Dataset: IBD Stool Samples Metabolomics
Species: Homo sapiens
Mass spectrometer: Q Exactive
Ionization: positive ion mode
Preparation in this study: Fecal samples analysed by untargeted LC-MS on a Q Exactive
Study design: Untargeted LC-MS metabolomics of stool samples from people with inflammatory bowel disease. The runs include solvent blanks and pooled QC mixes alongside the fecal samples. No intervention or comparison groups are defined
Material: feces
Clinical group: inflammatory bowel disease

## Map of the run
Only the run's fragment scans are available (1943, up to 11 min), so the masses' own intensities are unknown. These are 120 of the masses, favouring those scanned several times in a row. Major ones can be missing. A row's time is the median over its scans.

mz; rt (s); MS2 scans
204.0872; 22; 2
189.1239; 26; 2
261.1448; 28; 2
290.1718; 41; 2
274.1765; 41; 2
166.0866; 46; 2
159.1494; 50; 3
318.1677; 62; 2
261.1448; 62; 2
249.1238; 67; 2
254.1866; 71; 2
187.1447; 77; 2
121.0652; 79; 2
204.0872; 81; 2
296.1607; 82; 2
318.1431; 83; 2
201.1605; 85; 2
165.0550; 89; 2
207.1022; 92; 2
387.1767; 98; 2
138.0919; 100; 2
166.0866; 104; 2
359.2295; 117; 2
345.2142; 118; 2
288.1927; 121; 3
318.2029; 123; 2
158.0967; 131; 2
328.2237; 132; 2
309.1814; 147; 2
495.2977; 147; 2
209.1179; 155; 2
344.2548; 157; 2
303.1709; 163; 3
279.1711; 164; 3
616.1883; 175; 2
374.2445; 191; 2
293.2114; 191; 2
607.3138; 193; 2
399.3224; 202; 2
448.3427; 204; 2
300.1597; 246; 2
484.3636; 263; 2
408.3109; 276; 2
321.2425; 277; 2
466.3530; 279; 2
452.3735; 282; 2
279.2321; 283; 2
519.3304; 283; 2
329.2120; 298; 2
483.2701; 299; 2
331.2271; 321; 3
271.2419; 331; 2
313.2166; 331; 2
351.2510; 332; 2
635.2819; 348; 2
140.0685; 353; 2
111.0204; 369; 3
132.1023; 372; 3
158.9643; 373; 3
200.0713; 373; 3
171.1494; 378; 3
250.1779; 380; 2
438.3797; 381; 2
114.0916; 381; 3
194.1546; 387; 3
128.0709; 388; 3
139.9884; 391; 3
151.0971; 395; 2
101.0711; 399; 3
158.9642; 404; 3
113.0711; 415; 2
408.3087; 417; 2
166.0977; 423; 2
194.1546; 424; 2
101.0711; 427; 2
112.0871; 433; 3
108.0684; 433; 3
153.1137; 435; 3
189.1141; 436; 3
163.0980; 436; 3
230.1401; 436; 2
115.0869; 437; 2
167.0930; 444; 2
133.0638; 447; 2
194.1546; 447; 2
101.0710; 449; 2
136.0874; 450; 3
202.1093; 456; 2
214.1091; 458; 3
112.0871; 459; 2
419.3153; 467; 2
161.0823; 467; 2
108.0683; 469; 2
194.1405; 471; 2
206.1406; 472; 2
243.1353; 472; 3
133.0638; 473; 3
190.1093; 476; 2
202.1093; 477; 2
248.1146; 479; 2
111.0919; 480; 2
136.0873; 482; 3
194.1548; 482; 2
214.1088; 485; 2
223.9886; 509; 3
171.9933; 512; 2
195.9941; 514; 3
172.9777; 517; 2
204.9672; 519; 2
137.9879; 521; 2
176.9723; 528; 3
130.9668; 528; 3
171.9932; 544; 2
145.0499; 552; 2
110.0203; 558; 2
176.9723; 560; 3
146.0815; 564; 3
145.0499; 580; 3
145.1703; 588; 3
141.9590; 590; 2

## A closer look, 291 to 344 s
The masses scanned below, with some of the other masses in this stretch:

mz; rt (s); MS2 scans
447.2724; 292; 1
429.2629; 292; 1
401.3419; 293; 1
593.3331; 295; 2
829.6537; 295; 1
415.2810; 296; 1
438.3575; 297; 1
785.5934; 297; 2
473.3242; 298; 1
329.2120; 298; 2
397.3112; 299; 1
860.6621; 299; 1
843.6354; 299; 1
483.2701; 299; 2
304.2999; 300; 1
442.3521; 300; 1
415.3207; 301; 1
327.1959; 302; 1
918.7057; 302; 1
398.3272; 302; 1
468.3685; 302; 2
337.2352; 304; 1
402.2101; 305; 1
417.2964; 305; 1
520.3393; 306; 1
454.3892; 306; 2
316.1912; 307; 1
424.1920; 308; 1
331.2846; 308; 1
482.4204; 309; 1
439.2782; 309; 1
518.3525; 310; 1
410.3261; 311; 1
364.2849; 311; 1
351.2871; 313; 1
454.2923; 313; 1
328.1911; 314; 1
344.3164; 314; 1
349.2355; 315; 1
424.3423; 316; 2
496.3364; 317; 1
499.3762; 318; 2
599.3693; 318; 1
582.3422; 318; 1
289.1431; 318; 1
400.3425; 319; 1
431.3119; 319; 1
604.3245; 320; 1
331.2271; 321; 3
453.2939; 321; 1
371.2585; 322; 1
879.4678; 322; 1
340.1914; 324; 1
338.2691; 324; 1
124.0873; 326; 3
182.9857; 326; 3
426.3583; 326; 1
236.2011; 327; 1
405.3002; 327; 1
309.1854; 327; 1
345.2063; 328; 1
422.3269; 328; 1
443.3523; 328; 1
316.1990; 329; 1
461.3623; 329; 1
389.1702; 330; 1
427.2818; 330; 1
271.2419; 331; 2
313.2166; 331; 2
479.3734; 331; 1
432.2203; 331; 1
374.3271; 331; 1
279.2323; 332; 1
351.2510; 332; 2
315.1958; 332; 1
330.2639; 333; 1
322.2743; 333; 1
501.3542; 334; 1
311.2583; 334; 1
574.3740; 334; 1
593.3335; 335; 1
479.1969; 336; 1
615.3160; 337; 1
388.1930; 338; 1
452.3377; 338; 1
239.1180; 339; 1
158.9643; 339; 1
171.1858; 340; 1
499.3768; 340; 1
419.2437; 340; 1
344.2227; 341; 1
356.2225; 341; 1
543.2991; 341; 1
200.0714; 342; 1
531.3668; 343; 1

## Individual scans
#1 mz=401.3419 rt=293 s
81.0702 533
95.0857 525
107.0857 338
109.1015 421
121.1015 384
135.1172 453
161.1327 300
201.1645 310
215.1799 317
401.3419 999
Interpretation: Fragment formulas: 95.0857 C7H11+, 81.0702 C6H9+. Level 3: related to the [M+H-H2O]+ ion of 24(S)-hydroxycholesterol, CC(C)C(O)CCC(C)C1CCC2C3CC=C4CC(O)CCC4(C)C3CCC12C, with +O (+15.9949 Da). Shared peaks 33, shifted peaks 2. That gives C27H45O2+. Most simply an extra oxygen (hydroxylated or oxidized form), position undetermined. The scaffold is a hypothesis.

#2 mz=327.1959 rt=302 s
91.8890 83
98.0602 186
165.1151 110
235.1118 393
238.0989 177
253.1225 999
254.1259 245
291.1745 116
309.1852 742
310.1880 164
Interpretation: Fragment formulas: 309.1852 C21H25O2+, 291.1745 C21H23O+, 253.1225 C17H17O2+. Likely formula C21H26O3 ([M+H]+, ion C21H27O3+). (p = 0.86)

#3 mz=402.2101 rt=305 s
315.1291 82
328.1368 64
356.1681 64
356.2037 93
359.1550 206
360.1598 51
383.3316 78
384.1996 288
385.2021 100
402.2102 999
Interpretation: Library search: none. No formula scored well. Precursor loses H2O to 384.1996, C2H6O to 356.1681.

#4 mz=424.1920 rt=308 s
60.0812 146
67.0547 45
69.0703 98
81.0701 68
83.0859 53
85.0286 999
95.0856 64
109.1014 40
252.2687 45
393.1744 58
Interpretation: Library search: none. Tentative formulas, best first: C28H26NO3+, score 0.44. Small ions: 95.0856 C7H11+, 85.0286 C4H5O2+, 81.0701 C6H9+, 69.0703 C5H9+, 60.0812 C3H10N+.

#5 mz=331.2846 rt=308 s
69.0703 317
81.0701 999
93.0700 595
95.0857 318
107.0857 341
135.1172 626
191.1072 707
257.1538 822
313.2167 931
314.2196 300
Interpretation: Best ion formula, uncertain: C19H39O4+. (p = 0.80)

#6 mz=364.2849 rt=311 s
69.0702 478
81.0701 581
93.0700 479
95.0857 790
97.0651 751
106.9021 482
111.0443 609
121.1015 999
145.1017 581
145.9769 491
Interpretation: Fragments: 121.1015 C9H13+, 95.0857 C7H11+. The ion is C22H38NO3+. (p = 0.96)

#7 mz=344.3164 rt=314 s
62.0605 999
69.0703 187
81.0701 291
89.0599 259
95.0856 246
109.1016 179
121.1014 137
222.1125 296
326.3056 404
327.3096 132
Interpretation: Assigned product ions: 326.3056 C20H40NO2+, 62.0605 C2H8NO+. The ion is C20H42NO3+. (p = 0.99)

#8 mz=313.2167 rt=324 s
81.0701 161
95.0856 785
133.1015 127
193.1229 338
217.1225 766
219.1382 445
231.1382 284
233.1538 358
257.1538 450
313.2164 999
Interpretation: Fragments: 217.1225 C14H17O2+, 95.0856 C7H11+. The ion is C21H29O2+. (p = 1.00)

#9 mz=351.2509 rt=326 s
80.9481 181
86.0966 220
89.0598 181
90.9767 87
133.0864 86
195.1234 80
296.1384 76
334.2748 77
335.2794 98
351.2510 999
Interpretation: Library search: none. No formula scored well. Small ions: 133.0864 C6H13O3+, 89.0598 C4H9O2+, 86.0966 C5H12N+.

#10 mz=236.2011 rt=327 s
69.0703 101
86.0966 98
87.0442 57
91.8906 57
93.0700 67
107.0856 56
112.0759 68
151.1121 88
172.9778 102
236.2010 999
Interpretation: Fragments: 151.1121 C10H15O+, 112.0759 C6H10NO+, 107.0856 C8H11+, 93.0700 C7H9+, 86.0966 C5H12N+, 69.0703 C5H9+. Best ion formula, uncertain: C15H26NO+. (p = 0.63)

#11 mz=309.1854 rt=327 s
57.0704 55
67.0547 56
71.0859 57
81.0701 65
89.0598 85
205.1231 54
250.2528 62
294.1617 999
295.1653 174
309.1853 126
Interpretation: Assigned ions: 81.0701 C6H9+, 71.0859 C5H11+. Best ion formula, uncertain: C21H25O2+. (p = 0.80)

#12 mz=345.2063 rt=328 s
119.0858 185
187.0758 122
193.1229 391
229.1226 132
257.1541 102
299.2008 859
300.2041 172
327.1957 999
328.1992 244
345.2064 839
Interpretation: Peaks explained: 327.1957 C21H27O3+, 299.2008 C20H27O2+, 193.1229 C12H17O2+. C21H28O4, [M+H]+: 11-Nor-9-carboxy-.DELTA.9-THC or an isomer (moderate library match). C1(C)(C)Oc2cc(CCCCC)cc(O)c2C2C=C(C(=O)O)CCC21

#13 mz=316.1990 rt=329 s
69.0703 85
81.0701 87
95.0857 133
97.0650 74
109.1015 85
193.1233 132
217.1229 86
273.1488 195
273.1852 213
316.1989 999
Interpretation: Best ion formula, uncertain: C20H27O3+. The selected precursor is its M+1 isotope peak. (p = 0.84)

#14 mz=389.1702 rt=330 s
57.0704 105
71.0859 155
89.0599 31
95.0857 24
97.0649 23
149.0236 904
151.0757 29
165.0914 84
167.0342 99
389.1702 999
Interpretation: Comes out with scan 12, and the two masses fit one molecule, C21H28O4, as [M+H]+ there and [M+2Na-H]+ here. Going by this scan only: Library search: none. Tentative formulas, best first: C16H31NaO7P+, score 0.13; C20H25N2O6+, score 0.10. Small ions: 71.0859 C5H11+, 57.0704 C4H9+.

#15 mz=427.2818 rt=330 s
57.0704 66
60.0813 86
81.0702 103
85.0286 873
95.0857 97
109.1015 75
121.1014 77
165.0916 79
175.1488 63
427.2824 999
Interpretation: Likely methyl (3alpha)-3-hydroxy-12-oxocholan-24-oate, COC(=O)CCC(C)C1CCC2C3CCC4CC(O)CCC4(C)C3CC(=O)C12C or a close isomer (C25H40O4, [M+Na]+). Another ion of the same compound would help confirm this. (p = 0.90)

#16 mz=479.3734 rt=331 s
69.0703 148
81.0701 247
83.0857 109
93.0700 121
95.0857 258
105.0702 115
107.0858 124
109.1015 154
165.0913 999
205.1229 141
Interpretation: Fragment formulas: 165.0913 C10H13O2+, 109.1015 C8H13+, 95.0857 C7H11+, 81.0701 C6H9+. [M+H]+ of C29H50O5; a weak lead is Cc1c(C)c2c(c(C)c1O)CCC(C)(CCCC(C)CCCC(C)(O)CCC(O)C(C)(C)O)O2 or something close to it. (p = 0.51).
Possible structures for C29H50O5 [M+H]+ (probability):
- Cc1c(C)c2c(c(C)c1O)CCC(C)(CCCC(C)CCCC(C)(O)CCC(O)C(C)(C)O)O2, p=0.11
- CCC(O)C(O)CCC(C)(O)CCCC(C)CCCC1(C)CCc2c(C)c(O)c(C)c(C)c2O1, p=0.06
- Cc1c(C)c2c(c(C)c1O)CCC(C)(CCCC(CO)CCCC(CO)CCCC(C)CO)O2, p=0.04
- not listed, p=0.79

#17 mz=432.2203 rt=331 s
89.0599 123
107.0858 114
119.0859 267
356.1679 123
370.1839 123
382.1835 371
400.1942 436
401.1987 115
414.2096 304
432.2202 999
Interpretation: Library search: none. No formula scored well. Precursor loses H2O to 414.2096, CH4O to 400.1942. Small ions: 119.0859 C9H11+, 107.0858 C8H11+, 89.0599 C4H9O2+.

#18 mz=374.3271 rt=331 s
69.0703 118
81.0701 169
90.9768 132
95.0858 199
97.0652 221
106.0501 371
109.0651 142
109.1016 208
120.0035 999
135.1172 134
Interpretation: The ion is C21H44NO4+. A better scan would help confirm this. (p = 0.96)

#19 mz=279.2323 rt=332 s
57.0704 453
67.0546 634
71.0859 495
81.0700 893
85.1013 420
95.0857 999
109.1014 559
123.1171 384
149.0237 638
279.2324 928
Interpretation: Peaks explained: 109.1014 C8H13+, 95.0857 C7H11+, 81.0700 C6H9+, 67.0546 C5H7+. A weak lead: FA 18:2;O, C18H32O3, [M+H-H2O]+. (p = 0.52)

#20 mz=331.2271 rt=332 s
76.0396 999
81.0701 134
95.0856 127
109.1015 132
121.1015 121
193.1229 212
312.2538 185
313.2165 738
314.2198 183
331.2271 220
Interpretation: Fragments: 313.2165 C21H29O2+, 193.1229 C12H17O2+, 121.1015 C9H13+, 109.1015 C8H13+, 95.0856 C7H11+, 81.0701 C6H9+. The ion is C21H31O3+. (p = 1.00)

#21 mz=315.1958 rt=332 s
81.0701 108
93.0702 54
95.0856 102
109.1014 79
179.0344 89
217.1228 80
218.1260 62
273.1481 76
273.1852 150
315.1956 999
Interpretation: Assigned product ions: 273.1852 C18H25O2+, 217.1228 C14H17O2+, 95.0856 C7H11+, 81.0701 C6H9+. The ion is C20H27O3+. (p = 0.98)

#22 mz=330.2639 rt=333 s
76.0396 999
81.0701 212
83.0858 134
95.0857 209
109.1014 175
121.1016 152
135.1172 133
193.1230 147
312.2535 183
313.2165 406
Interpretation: Assigned ions: 312.2535 C18H34NO3+, 121.1016 C9H13+, 109.1014 C8H13+, 95.0857 C7H11+, 81.0701 C6H9+, 76.0396 C2H6NO2+. [M+H]+ of C18H35NO4; a weak lead is 3-hydroxyhexadecanoyl glycine, CCCCCCCCCCCCCC(O)CC(=O)NCC(=O)O or something close to it. (p = 0.60) Class: Carboxylic acids and derivatives.

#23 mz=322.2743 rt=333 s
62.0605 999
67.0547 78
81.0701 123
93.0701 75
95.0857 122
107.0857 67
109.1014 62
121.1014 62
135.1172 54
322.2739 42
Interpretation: Peaks explained: 107.0857 C8H11+, 95.0857 C7H11+, 93.0701 C7H9+, 81.0701 C6H9+, 67.0547 C5H7+, 62.0605 C2H8NO+. A weak lead: NAE 18:3, C20H35NO2, [M+H]+. (p = 0.97)

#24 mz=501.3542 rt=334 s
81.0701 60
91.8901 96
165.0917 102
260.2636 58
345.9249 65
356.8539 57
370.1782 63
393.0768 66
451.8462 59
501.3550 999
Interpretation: Elutes with scan 16, and together they fit one molecule, C29H50O5, as [M+H]+ there and [M+Na]+ here. That would make the ion C29H50NaO5+.

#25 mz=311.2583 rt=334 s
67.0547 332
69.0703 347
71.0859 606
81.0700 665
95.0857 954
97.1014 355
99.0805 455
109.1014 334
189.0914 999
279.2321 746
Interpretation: Peaks explained: 279.2321 C18H31O2+, 95.0857 C7H11+, 81.0700 C6H9+. The ion is C19H35O3+. (p = 1.00)

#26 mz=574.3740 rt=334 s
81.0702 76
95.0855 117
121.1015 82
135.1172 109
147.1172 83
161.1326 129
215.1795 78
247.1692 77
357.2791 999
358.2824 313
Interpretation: Fragments: 357.2791 C24H37O2+, 161.1326 C12H17+, 147.1172 C11H15+, 135.1172 C10H15+, 121.1015 C9H13+, 95.0855 C7H11+. Likely formula C33H48O7 ([M+NH4]+, ion C33H52NO7+). (p = 0.96)

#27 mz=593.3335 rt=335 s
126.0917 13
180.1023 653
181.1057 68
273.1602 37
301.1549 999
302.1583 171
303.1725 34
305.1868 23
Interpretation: Fragments: 301.1549 C17H21N2O3+, 180.1023 C10H14NO2+. The ion is C33H45N4O6+. (p = 1.00) Class: Tetrapyrroles and derivatives.

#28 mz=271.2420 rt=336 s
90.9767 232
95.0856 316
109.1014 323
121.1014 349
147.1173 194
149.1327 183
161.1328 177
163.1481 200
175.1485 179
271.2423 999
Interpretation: Assigned ions: 163.1481 C12H19+, 121.1014 C9H13+, 109.1014 C8H13+, 95.0856 C7H11+. The ion is C20H31+. (p = 1.00)

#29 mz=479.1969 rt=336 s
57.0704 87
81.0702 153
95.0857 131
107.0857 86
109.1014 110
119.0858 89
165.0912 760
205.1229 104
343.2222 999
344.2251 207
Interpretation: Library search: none. No formula scored well. Small ions: 119.0858 C9H11+, 109.1014 C8H13+, 95.0857 C7H11+, 81.0702 C6H9+, 57.0704 C4H9+.

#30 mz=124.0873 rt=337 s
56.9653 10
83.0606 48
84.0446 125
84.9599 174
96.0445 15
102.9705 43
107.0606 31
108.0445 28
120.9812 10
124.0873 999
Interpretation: Best ion formula, uncertain: C6H10N3+. This spectrum alone may not be enough to confirm it.

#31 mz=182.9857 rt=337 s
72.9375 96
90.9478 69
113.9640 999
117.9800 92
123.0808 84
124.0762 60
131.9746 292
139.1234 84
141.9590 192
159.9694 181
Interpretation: Likely inorganic or metal-containing ion. (p = 0.80)

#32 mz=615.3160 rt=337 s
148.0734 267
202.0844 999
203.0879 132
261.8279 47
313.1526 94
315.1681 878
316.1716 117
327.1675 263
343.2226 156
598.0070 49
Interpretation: Likely formula C33H44N4O6 ([M+Na]+, ion C33H44N4NaO6+). (p = 0.95).
Possible structures for C33H44N4O6 [M+Na]+ (probability):
- C=CC1=C(C)C(Cc2[nH]c(CC3=C(CCC(=O)O)C(C)C(=CC4NC(=O)C(C)C4CC)N3)c(CCC(=O)O)c2C)NC1=O, p=0.14
- not listed, p=0.86

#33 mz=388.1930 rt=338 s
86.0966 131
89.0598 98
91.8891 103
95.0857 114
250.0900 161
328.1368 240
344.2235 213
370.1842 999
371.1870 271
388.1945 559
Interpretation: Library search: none. Tentative formulas, best first: C22H30NO3S+, score 0.40. Small ions: 95.0857 C7H11+, 89.0598 C4H9O2+, 86.0966 C5H12N+.

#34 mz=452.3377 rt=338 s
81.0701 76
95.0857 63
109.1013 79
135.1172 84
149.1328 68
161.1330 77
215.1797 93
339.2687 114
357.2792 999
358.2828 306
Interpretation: Assigned product ions: 357.2792 C24H37O2+, 339.2687 C24H35O+, 215.1797 C16H23+. Likely formula C26H42O5 ([M+NH4]+, ion C26H46NO5+). (p = 0.92).
Possible structures for C26H42O5 [M+NH4]+ (probability):
- CC(=O)OC1CC2CC(O)CCC2(C)C2CCC3(C)C(C(C)CCC(=O)O)CCC3C12, p=0.11
- CC(=O)OC1CCC2(C)C(CCC3C2CC(O)C2(C)C(C(C)CCC(=O)O)CCC32)C1, p=0.10
- CC(=O)OC1CCC2(C)C(C1)CC(O)C1C2CCC2(C)C(C(C)CCC(=O)O)CCC12, p=0.09
- CC(=O)OC1CC2C(CCC3CC(O)CCC32C)C2CCC(C(C)CCC(=O)O)C12C, p=0.05
- not listed, p=0.65

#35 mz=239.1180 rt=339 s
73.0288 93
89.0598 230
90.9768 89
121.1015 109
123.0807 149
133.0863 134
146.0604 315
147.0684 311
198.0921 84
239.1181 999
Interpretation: Likely formula C15H14N2O ([M+H]+, ion C15H15N2O+). A better scan would help confirm this. (p = 0.72)

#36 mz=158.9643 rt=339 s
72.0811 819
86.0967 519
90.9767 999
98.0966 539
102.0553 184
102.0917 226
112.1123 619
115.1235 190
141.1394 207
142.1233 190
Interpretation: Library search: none. No formula scored well.

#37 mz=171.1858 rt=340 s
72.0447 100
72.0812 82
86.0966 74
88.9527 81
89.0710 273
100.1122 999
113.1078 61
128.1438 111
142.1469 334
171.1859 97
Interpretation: Fragments: 128.1438 C8H18N+, 113.1078 C6H13N2+, 100.1122 C6H14N+, 86.0966 C5H12N+, 72.0812 C4H10N+. Likely formula C10H22N2 ([M+H]+, ion C10H23N2+). (p = 0.86).
Possible structures for C10H22N2 [M+H]+ (probability):
- N,N,N',N'-tetraethylethene-1,2-diamine, CCN(C=CN(CC)CC)CC, p=0.17
- not listed, p=0.83

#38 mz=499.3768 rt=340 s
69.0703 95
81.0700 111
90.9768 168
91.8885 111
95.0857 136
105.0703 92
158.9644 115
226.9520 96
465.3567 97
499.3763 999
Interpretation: Fragments: 105.0703 C8H9+, 95.0857 C7H11+, 81.0700 C6H9+, 69.0703 C5H9+. Best ion formula, uncertain: C30H52NaO4+.

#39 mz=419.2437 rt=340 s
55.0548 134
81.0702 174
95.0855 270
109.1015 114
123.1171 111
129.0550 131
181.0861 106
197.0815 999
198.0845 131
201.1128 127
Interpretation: Assigned product ions: 197.0815 C10H13O4+, 95.0855 C7H11+, 81.0702 C6H9+. Best ion formula, uncertain: C24H35O6+. (p = 0.78)

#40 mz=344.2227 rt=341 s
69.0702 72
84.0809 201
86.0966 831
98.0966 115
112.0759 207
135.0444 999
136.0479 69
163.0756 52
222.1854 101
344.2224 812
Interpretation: Fragment formulas: 222.1854 C14H24NO+, 135.0444 C8H7O2+, 112.0759 C6H10NO+, 98.0966 C6H12N+, 86.0966 C5H12N+, 84.0809 C5H10N+. Neutral formula C21H29NO3 ([M+H]+); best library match Piperolein B, SMILES C1CCN(C(=O)CCCCCCC=Cc2ccc3c(c2)OCO3)CC1.

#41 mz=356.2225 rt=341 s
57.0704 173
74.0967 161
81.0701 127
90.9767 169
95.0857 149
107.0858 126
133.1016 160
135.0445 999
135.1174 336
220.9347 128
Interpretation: Assigned product ions: 135.1174 C10H15+, 135.0445 C8H7O2+, 133.1016 C10H13+, 95.0857 C7H11+, 74.0967 C4H12N+, 57.0704 C4H9+. The ion is C22H30NO3+. (p = 1.00)

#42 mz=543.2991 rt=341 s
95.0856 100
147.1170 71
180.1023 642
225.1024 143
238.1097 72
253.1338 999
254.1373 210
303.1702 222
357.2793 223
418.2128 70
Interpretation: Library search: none. No formula scored well. Small ions: 147.1170 C11H15+, 95.0856 C7H11+.

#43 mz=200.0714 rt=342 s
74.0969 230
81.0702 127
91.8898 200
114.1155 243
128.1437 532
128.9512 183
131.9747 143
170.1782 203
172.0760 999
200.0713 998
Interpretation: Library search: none. No formula scored well. Precursor loses CO to 172.0760.

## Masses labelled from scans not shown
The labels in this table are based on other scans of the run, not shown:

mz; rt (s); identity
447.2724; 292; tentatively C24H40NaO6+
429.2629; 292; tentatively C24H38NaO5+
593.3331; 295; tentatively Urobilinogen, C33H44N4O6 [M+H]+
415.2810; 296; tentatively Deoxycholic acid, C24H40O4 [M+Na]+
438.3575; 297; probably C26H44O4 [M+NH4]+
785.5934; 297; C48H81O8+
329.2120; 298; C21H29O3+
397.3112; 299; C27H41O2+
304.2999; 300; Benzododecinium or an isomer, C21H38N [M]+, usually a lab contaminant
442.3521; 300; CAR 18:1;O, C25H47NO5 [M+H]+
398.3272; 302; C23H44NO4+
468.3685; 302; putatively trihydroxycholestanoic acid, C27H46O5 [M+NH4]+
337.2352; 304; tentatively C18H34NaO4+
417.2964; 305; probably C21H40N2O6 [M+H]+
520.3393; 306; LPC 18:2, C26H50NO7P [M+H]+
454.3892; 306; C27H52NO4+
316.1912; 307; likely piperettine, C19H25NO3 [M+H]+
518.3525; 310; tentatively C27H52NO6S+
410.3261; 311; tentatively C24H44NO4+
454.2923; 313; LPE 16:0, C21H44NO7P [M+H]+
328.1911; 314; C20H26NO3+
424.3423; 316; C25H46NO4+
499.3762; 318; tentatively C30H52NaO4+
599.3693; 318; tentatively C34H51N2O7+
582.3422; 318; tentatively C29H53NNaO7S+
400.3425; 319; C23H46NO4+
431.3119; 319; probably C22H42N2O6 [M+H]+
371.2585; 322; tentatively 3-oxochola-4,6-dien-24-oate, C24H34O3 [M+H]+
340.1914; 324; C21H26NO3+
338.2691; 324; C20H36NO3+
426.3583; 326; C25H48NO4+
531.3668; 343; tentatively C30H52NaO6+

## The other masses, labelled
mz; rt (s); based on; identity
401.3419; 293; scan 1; C27H45O2+
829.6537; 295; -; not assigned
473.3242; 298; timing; probably [M+Na]+ of the molecule that gives 468.3685 (putatively trihydroxycholestanoic acid)
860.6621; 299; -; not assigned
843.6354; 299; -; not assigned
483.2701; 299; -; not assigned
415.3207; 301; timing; probably [M+H-2H2O]+ of the molecule that gives 468.3685 (putatively trihydroxycholestanoic acid)
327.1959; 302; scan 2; probably C21H26O3 [M+H]+
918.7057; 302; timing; probably [2M+NH4]+ of the molecule that gives 468.3685 (putatively trihydroxycholestanoic acid)
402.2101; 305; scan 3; not assigned
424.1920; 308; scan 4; not assigned
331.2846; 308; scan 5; tentatively C19H39O4+
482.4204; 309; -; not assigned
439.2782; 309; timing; probably [M+Na]+ of the molecule that gives 417.2964 (C21H40N2O6)
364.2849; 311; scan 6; C22H38NO3+
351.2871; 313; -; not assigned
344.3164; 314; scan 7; C20H42NO3+
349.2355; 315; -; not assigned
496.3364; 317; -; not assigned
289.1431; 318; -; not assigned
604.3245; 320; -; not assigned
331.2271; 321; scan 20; C21H31O3+
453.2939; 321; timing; probably [M+Na]+ of the molecule that gives 431.3119 (C22H42N2O6)
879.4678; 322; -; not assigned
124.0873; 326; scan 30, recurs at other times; tentatively C6H10N3+ (perhaps background, or a peak's tail)
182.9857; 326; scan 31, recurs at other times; probably an inorganic or metal-containing ion (perhaps background, or a peak's tail)
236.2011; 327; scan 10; tentatively C15H26NO+
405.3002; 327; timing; probably [M+H]+ of the molecule that gives 427.2818 (C25H40O4)
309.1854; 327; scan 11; tentatively C21H25O2+
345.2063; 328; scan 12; tentatively 11-Nor-9-carboxy-.DELTA.9-THC or an isomer, C21H28O4 [M+H]+
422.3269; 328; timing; probably [M+NH4]+ of the molecule that gives 427.2818 (C25H40O4)
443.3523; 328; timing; probably [M+H-2H2O]+ of the molecule that gives 479.3734 (C29H50O5)
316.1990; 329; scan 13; perhaps an isotope peak of C20H27O3+
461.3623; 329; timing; probably [M+H-H2O]+ of the molecule that gives 479.3734 (C29H50O5)
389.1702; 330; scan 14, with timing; probably [M+2Na-H]+ of the molecule that gives 345.2063 (tentatively 11-Nor-9-carboxy-.DELTA.9-THC or an isomer)
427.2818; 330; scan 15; likely methyl (3alpha)-3-hydroxy-12-oxocholan-24-oate or an isomer, C25H40O4 [M+Na]+
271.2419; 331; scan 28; C20H31+
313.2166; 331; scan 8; C21H29O2+
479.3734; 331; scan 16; tentatively Cc1c(C)c2c(c(C)c1O)CCC(C)(CCCC(C)CCCC(C)(O)CCC(O)C(C)(C)O)O2 or an isomer, C29H50O5 [M+H]+
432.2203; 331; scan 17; not assigned
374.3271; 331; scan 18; probably C21H44NO4+
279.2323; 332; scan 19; tentatively FA 18:2;O, C18H32O3 [M+H-H2O]+
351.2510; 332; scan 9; not assigned
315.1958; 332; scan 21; C20H27O3+
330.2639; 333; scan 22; tentatively 3-hydroxyhexadecanoyl glycine or an isomer, C18H35NO4 [M+H]+
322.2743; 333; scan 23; tentatively NAE 18:3, C20H35NO2 [M+H]+
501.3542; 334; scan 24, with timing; probably [M+Na]+ of the molecule that gives 479.3734 (C29H50O5)
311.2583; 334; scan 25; C19H35O3+
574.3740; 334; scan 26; probably C33H48O7 [M+NH4]+
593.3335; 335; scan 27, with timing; probably [M+H]+ of the molecule that gives 615.3160 (C33H44N4O6)
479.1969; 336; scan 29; not assigned
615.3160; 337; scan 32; probably C33H44N4O6 [M+Na]+
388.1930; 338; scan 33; not assigned
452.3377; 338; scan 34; probably C26H42O5 [M+NH4]+
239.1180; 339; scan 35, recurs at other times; probably C15H14N2O [M+H]+ (perhaps background, or a peak's tail)
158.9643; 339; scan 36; not assigned
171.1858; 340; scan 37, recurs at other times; probably C10H22N2 [M+H]+ (perhaps background, or a peak's tail)
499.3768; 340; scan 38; tentatively C30H52NaO4+
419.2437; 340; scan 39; tentatively C24H35O6+
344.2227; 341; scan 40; putatively Piperolein B, C21H29NO3 [M+H]+
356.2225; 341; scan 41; C22H30NO3+
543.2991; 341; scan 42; not assigned
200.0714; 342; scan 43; not assigned

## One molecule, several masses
- At 302 s, 4 masses probably come from one molecule, putatively trihydroxycholestanoic acid (C27H46O5): 468.3685 [M+NH4]+, 473.3242 [M+Na]+, 415.3207 [M+H-2H2O]+ and 918.7057 [2M+NH4]+.
- At 305 s, 2 masses probably come from one molecule, C21H40N2O6: 417.2964 [M+H]+ and 439.2782 [M+Na]+.
- At 319 s, 2 masses probably come from one molecule, C22H42N2O6: 431.3119 [M+H]+ and 453.2939 [M+Na]+.
- At 328 s, 2 masses probably come from one molecule, tentatively 11-Nor-9-carboxy-.DELTA.9-THC or an isomer (C21H28O4): 345.2063 [M+H]+ and 389.1702 [M+2Na-H]+.
- At 330 s, 3 masses probably come from one molecule, likely methyl (3alpha)-3-hydroxy-12-oxocholan-24-oate or an isomer (C25H40O4): 427.2818 [M+Na]+, 405.3002 [M+H]+ and 422.3269 [M+NH4]+.
- At 331 s, 4 masses probably come from one molecule, tentatively Cc1c(C)c2c(c(C)c1O)CCC(C)(CCCC(C)CCCC(C)(O)CCC(O)C(C)(C)O)O2 or an isomer (C29H50O5): 479.3734 [M+H]+, 501.3542 [M+Na]+, 461.3623 [M+H-H2O]+ and 443.3523 [M+H-2H2O]+.
- At 337 s, 2 masses probably come from one molecule, C33H44N4O6: 615.3160 [M+Na]+ and 593.3335 [M+H]+.